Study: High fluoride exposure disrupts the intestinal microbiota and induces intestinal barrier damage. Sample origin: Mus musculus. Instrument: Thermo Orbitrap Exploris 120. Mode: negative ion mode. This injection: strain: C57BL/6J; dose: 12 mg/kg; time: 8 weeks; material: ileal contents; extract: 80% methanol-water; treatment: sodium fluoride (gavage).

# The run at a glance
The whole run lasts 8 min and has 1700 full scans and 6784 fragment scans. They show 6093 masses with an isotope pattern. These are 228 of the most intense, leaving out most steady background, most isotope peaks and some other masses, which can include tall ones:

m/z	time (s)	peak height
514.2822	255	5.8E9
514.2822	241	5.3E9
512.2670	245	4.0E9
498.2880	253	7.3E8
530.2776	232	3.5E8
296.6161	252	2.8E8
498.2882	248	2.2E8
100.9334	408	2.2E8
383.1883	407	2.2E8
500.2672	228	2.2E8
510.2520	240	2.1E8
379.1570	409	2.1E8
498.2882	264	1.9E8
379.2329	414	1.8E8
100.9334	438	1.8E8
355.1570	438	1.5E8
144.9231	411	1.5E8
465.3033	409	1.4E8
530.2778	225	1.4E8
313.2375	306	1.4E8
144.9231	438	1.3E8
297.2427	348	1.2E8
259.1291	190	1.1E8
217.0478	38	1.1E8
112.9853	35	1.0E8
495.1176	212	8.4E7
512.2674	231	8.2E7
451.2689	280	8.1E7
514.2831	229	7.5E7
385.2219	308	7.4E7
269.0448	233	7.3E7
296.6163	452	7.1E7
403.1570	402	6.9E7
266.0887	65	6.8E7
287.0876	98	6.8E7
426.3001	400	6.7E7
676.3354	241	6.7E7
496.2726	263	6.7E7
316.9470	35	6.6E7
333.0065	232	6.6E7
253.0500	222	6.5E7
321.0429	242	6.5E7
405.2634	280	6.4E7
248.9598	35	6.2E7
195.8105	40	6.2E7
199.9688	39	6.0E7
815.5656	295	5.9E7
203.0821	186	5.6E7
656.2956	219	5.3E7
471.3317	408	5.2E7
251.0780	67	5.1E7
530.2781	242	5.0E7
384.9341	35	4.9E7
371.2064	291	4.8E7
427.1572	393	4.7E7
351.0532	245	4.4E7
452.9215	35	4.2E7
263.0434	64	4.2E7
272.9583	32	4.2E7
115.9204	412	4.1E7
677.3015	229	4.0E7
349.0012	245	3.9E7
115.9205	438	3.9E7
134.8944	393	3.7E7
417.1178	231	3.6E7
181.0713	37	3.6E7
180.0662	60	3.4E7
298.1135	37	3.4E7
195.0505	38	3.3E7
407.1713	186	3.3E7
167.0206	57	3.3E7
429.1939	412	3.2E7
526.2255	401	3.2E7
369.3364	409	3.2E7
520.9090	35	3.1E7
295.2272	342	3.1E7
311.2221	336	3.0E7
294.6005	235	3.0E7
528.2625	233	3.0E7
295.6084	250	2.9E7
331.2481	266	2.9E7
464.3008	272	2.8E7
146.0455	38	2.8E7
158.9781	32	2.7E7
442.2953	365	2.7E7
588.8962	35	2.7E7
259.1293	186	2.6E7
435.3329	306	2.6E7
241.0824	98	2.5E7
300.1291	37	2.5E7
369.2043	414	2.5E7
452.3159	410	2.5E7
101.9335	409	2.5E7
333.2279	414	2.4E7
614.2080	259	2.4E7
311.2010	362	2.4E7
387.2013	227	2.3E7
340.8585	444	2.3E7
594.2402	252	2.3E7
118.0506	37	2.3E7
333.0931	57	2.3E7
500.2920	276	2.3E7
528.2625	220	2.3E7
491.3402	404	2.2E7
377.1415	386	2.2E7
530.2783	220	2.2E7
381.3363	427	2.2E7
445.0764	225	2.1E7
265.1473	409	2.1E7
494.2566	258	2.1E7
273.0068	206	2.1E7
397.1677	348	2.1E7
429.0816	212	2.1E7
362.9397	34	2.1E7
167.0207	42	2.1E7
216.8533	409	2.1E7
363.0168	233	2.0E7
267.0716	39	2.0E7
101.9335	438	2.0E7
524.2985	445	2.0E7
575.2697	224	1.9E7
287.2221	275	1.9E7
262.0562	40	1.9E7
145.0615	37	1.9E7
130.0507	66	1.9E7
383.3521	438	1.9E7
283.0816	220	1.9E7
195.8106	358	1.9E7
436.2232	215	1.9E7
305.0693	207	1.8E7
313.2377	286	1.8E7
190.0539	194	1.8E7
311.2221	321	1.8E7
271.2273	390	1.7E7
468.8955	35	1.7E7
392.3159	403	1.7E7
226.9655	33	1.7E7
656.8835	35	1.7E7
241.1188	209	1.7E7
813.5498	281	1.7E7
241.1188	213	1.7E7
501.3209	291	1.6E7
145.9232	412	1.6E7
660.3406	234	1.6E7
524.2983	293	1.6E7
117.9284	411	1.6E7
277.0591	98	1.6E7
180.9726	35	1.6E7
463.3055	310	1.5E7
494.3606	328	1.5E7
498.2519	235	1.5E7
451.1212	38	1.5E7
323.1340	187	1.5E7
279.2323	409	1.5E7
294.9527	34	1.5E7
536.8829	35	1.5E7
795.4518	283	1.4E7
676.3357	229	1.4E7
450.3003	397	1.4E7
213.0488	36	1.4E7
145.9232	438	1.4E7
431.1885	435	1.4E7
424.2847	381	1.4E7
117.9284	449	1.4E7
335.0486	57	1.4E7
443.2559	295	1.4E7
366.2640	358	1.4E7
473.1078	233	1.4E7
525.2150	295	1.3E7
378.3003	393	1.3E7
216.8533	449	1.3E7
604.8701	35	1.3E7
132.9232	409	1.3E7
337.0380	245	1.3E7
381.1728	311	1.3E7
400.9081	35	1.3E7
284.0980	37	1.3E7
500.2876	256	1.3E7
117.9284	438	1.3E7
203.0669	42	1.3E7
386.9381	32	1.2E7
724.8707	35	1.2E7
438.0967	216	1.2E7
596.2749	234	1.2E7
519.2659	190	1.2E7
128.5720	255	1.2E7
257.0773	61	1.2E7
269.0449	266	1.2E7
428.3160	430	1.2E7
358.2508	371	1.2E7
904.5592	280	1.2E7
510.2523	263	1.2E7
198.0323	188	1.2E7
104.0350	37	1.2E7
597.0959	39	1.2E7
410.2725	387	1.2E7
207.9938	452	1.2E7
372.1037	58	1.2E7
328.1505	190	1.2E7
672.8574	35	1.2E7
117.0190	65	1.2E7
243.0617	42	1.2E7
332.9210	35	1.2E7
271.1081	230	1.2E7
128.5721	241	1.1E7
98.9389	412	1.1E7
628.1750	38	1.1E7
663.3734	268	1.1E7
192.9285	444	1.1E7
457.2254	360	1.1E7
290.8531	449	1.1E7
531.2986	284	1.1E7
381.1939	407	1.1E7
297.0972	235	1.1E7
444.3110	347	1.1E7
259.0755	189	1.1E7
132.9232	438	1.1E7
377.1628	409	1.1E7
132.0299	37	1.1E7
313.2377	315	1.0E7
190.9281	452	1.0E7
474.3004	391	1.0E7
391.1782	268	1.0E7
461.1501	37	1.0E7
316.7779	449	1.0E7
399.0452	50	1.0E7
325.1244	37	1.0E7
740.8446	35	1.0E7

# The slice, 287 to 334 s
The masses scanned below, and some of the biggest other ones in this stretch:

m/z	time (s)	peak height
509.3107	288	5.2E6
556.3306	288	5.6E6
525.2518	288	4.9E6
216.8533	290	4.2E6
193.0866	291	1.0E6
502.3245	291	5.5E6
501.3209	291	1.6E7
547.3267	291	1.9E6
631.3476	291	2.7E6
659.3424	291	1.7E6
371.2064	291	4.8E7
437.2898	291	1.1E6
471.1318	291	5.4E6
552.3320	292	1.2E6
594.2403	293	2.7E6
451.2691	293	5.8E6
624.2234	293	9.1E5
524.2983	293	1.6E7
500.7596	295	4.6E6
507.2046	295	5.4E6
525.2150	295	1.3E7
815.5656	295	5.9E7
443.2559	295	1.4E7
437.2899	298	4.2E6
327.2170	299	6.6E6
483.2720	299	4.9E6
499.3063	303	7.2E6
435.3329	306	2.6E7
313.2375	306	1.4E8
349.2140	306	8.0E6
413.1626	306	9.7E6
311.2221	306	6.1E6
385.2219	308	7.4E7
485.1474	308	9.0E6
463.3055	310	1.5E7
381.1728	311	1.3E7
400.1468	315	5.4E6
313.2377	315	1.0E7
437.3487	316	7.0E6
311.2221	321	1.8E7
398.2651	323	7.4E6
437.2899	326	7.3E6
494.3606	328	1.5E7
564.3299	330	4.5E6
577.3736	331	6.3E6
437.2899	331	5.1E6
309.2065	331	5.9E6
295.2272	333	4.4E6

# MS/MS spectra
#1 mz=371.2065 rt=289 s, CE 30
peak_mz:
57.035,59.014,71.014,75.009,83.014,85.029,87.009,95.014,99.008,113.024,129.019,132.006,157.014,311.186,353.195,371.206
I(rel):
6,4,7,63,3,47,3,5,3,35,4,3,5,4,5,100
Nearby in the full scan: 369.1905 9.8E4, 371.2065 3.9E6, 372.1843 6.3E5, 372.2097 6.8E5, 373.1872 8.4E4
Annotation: Tentative composition C19H31O7-. (p = 0.70).
Peaks: 57.035: C3H5O- | 59.014: C2H3O2- | 71.014: C3H3O2- | 75.009: C2H3O3- | 83.014: C4H3O2- | 85.029: C4H5O2- | 87.009: C3H3O3- | 95.014: C5H3O2- | 99.008: C4H3O3- | 113.024: C5H5O3- | 129.019: C5H5O4- | 157.014: C6H5O5- | 311.186: C17H27O5- loss of C2H4O2 | 353.195: C19H29O6- loss of H2O | 371.206: C19H31O7- (precursor)

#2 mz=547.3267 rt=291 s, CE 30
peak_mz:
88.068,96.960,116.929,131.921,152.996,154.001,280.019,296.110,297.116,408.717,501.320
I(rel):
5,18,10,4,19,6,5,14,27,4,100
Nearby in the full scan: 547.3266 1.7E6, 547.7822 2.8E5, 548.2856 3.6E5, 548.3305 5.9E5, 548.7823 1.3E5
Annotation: The ion is C31H47O8-. (p = 0.95).
Peaks: 501.320: C30H45O6- loss of CH2O2

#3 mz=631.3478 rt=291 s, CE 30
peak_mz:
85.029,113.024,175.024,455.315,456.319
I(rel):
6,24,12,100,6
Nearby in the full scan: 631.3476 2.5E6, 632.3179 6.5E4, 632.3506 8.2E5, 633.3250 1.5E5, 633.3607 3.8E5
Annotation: Likely formula C35H52O10 ([M-H]-, ion C35H51O10-). (p = 0.89).
Peaks: 85.029: C4H5O2- | 113.024: C5H5O3- | 175.024: C6H7O6- | 455.315: C29H43O4-

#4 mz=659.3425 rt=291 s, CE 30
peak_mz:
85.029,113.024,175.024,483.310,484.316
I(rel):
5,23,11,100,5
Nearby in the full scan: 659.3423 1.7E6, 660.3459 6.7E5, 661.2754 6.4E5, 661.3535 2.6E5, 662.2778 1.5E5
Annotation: Likely formula C36H52O11 ([M-H]-, ion C36H51O11-). (p = 0.88).
Peaks: 85.029: C4H5O2- | 113.024: C5H5O3- | 175.024: C6H7O6- | 483.310: C30H43O5-

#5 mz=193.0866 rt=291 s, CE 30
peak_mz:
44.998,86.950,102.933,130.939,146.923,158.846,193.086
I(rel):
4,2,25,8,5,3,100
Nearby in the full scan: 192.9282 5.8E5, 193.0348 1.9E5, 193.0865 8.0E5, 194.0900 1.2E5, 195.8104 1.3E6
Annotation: Likely inorganic or metal-containing ion. (p = 0.80)

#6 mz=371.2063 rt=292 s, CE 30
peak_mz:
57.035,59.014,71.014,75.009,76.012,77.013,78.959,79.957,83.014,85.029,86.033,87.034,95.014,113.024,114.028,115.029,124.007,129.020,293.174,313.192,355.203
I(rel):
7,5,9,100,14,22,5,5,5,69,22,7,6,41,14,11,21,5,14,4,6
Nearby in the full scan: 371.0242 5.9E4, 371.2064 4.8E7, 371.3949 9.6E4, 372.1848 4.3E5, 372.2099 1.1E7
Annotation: Likely formula C19H32O7 ([M-H]-, ion C19H31O7-). This scan alone may not settle the call. (p = 0.92).
Peaks: 57.035: C3H5O- | 59.014: C2H3O2- | 71.014: C3H3O2- | 75.009: C2H3O3- | 83.014: C4H3O2- | 85.029: C4H5O2- | 95.014: C5H3O2- | 113.024: C5H5O3- | 129.020: C5H5O4- | 293.174: C17H25O4- loss of C2H6O3

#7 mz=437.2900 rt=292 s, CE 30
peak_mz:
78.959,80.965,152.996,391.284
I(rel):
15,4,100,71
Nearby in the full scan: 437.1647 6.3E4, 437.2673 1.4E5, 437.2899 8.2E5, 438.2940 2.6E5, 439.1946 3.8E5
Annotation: The ion is C25H41O6-. This scan alone may not settle the call. Much of the strong signal is not assigned to this ion.

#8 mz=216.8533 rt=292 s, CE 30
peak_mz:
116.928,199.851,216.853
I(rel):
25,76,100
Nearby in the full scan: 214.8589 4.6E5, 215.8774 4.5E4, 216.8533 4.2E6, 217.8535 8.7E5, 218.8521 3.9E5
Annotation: Likely inorganic or metal-containing ion. (p = 0.80)

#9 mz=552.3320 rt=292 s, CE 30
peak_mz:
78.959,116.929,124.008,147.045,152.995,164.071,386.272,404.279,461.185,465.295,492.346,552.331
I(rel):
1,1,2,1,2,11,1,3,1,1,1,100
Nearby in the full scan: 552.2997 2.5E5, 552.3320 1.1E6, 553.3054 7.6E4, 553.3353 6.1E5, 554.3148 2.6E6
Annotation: Likely formula C33H47NO6 ([M-H]-, ion C33H46NO6-). (p = 0.96).
Candidates for C33H47NO6 [M-H]-, with the chance of each: CC(CCC(=O)NC(Cc1ccccc1)C(=O)O)C1CCC2C3C(=O)C(O)C4CC(O)CCC4(C)C3CCC12C (in silico): 0.12 | CC(CCC(=O)NC(Cc1ccccc1)C(=O)O)C1CCC2C3C(O)CC4CC(O)CCC4(C)C3CC(=O)C12C (in silico): 0.09 | not listed: 0.79
Peaks: 147.045: C9H7O2- | 164.071: C9H10NO2- | 404.279: C24H38NO4- | 552.331: C33H46NO6- (precursor)

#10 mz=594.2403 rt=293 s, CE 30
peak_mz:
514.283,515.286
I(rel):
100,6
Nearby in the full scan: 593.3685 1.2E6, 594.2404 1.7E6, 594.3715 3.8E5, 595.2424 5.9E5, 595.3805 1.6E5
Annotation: Likely formula C26H45NO10S2 ([M-H]-, ion C26H44NO10S2-). (p = 0.89). Likely class: Steroids and steroid derivatives.
Candidates for C26H45NO10S2 [M-H]-, with the chance of each: CC(CCC(=O)NCCS(=O)(=O)O)C1CCC2C3C(OS(=O)(=O)O)CC4CC(O)CCC4(C)C3CC(O)C12C: 0.12 | CC(CCC(=O)NCCS(=O)(=O)O)C1CCC2C3C(OS(=O)(=O)O)C(O)C4CC(O)CCC4(C)C3CCC12C: 0.10 | 3-Sulfocholyltaurine, CC(CCC(=O)NCCS(=O)(=O)O)C1CCC2C3C(O)CC4CC(OS(=O)(=O)O)CCC4(C)C3CC(O)C12C: 0.10 | not listed: 0.68
Peaks: 514.283: C26H44NO7S- loss of SO3

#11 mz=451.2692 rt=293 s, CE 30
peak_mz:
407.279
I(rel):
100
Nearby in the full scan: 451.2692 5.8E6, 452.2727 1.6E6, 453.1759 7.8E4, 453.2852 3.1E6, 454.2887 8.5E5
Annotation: Tentative composition C25H39O7-. (p = 0.67).
Peaks: 407.279: C24H39O5- loss of CO2

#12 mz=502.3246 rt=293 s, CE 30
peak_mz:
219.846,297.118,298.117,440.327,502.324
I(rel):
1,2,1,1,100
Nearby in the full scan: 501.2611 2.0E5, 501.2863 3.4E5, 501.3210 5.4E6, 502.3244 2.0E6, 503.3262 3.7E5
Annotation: Tentative composition C30H45O6-. What was isolated is the M+1 isotope of that ion.

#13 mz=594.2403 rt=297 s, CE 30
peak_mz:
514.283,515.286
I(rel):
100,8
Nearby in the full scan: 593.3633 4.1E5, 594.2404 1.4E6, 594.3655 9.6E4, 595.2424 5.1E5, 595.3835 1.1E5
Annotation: Likely formula C26H45NO10S2 ([M-H]-, ion C26H44NO10S2-). (p = 0.89).
Candidates for C26H45NO10S2 [M-H]-, with the chance of each: CC(CCC(=O)NCCS(=O)(=O)O)C1CCC2C3C(OS(=O)(=O)O)CC4CC(O)CCC4(C)C3CC(O)C12C: 0.12 | CC(CCC(=O)NCCS(=O)(=O)O)C1CCC2C3C(OS(=O)(=O)O)C(O)C4CC(O)CCC4(C)C3CCC12C: 0.10 | 3-Sulfocholyltaurine, CC(CCC(=O)NCCS(=O)(=O)O)C1CCC2C3C(O)CC4CC(OS(=O)(=O)O)CCC4(C)C3CC(O)C12C: 0.10 | not listed: 0.68
Peaks: 514.283: C26H44NO7S- loss of SO3

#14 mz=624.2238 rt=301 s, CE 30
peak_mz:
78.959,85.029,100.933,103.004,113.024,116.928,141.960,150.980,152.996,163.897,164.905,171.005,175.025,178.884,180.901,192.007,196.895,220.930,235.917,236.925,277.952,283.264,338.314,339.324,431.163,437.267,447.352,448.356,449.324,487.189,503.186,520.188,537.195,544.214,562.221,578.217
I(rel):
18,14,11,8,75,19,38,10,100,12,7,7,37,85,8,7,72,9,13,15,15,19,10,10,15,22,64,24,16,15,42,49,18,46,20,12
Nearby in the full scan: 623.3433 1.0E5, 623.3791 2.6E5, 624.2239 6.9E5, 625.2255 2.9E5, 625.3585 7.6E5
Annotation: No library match. No confident formula. Losses from the precursor: CH2O2 to 578.217.

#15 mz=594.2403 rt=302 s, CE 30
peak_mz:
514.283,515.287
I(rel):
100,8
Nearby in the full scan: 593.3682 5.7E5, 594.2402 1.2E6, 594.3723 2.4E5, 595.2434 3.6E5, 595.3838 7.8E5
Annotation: Likely formula C26H45NO10S2 ([M-H]-, ion C26H44NO10S2-). (p = 0.89).
Candidates for C26H45NO10S2 [M-H]-, with the chance of each: CC(CCC(=O)NCCS(=O)(=O)O)C1CCC2C3C(OS(=O)(=O)O)CC4CC(O)CCC4(C)C3CC(O)C12C: 0.12 | CC(CCC(=O)NCCS(=O)(=O)O)C1CCC2C3C(OS(=O)(=O)O)C(O)C4CC(O)CCC4(C)C3CCC12C: 0.10 | 3-Sulfocholyltaurine, CC(CCC(=O)NCCS(=O)(=O)O)C1CCC2C3C(O)CC4CC(OS(=O)(=O)O)CCC4(C)C3CC(O)C12C: 0.10 | not listed: 0.68
Peaks: 514.283: C26H44NO7S- loss of SO3

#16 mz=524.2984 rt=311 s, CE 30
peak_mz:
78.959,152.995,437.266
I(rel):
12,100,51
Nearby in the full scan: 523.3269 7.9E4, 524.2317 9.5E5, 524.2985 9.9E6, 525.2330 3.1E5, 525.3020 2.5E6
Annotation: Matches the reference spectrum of LPS 18:0: C24H48NO9P, ion [M-H]-.
Peaks: 78.959: O3P- | 152.995: C3H6O5P- | 437.266: C21H42O7P- loss of C3H5NO2

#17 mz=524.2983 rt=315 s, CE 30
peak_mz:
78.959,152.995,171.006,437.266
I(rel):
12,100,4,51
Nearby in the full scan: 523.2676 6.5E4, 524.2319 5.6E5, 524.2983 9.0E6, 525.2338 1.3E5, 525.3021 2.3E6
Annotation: C24H48NO9P, seen as [M-H]-: LPS 18:0.
Peaks: 78.959: O3P- | 152.995: C3H6O5P- | 171.006: C3H8O6P- | 437.266: C21H42O7P- loss of C3H5NO2

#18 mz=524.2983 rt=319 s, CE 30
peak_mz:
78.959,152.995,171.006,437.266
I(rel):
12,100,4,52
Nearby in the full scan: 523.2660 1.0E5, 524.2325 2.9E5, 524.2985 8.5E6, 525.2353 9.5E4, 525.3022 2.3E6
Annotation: C24H48NO9P, seen as [M-H]-: LPS 18:0.
Peaks: 78.959: O3P- | 152.995: C3H6O5P- | 171.006: C3H8O6P- | 437.266: C21H42O7P- loss of C3H5NO2

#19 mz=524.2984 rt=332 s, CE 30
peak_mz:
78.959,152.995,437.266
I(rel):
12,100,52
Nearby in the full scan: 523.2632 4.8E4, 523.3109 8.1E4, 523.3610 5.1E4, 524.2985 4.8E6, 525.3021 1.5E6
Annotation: C24H48NO9P, seen as [M-H]-: LPS 18:0. The spectrum gives chain length, not branching or attachment site.
Peaks: 78.959: O3P- | 152.995: C3H6O5P- | 437.266: C21H42O7P- loss of C3H5NO2

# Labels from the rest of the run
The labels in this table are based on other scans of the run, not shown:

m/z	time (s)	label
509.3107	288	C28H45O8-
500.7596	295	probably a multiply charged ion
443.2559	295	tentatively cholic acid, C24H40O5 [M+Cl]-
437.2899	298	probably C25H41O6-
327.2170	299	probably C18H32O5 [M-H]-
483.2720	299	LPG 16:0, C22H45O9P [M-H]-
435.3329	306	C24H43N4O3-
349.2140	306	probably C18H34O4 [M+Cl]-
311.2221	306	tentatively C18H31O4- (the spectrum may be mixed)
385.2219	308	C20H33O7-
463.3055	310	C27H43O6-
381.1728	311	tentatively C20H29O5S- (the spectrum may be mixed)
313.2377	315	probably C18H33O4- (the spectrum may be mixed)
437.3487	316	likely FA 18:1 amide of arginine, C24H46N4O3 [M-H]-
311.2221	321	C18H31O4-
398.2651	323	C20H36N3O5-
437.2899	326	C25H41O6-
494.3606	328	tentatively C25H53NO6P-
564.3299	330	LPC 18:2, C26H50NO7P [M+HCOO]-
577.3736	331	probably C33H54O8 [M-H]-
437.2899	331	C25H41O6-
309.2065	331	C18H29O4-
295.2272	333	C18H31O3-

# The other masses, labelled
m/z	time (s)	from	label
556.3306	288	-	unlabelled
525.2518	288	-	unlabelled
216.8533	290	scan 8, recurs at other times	probably an inorganic or metal-containing ion (perhaps background, or a peak's tail)
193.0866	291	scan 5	probably an inorganic or metal-containing ion
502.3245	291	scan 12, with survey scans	probably an isotope peak of 501.3209
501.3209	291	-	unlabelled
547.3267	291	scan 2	C31H47O8-
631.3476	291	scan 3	probably C35H52O10 [M-H]-
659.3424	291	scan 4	probably C36H52O11 [M-H]-
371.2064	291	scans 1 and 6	probably C19H32O7 [M-H]-
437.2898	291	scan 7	probably C25H41O6- (the spectrum may be mixed)
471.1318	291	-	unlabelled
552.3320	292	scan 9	probably C33H47NO6 [M-H]-
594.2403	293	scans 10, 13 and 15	probably C26H45NO10S2 [M-H]-
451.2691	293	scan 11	tentatively C25H39O7-
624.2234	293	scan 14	unlabelled
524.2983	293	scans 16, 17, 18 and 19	putatively LPS 18:0, C24H48NO9P [M-H]-
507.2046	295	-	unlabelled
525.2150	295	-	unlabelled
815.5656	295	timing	probably [2M-H]- of the molecule that gives 443.2559 (tentatively cholic acid)
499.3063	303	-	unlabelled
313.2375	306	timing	probably [M-H]- of the molecule that gives 349.2140 (C18H34O4)
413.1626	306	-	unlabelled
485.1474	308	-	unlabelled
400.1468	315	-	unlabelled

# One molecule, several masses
- At 295 s, 2 masses probably come from one molecule, tentatively cholic acid (C24H40O5): 443.2559 [M+Cl]- and 815.5656 [2M-H]-.
- At 306 s, 2 masses probably come from one molecule, C18H34O4: 349.2140 [M+Cl]- and 313.2375 [M-H]-.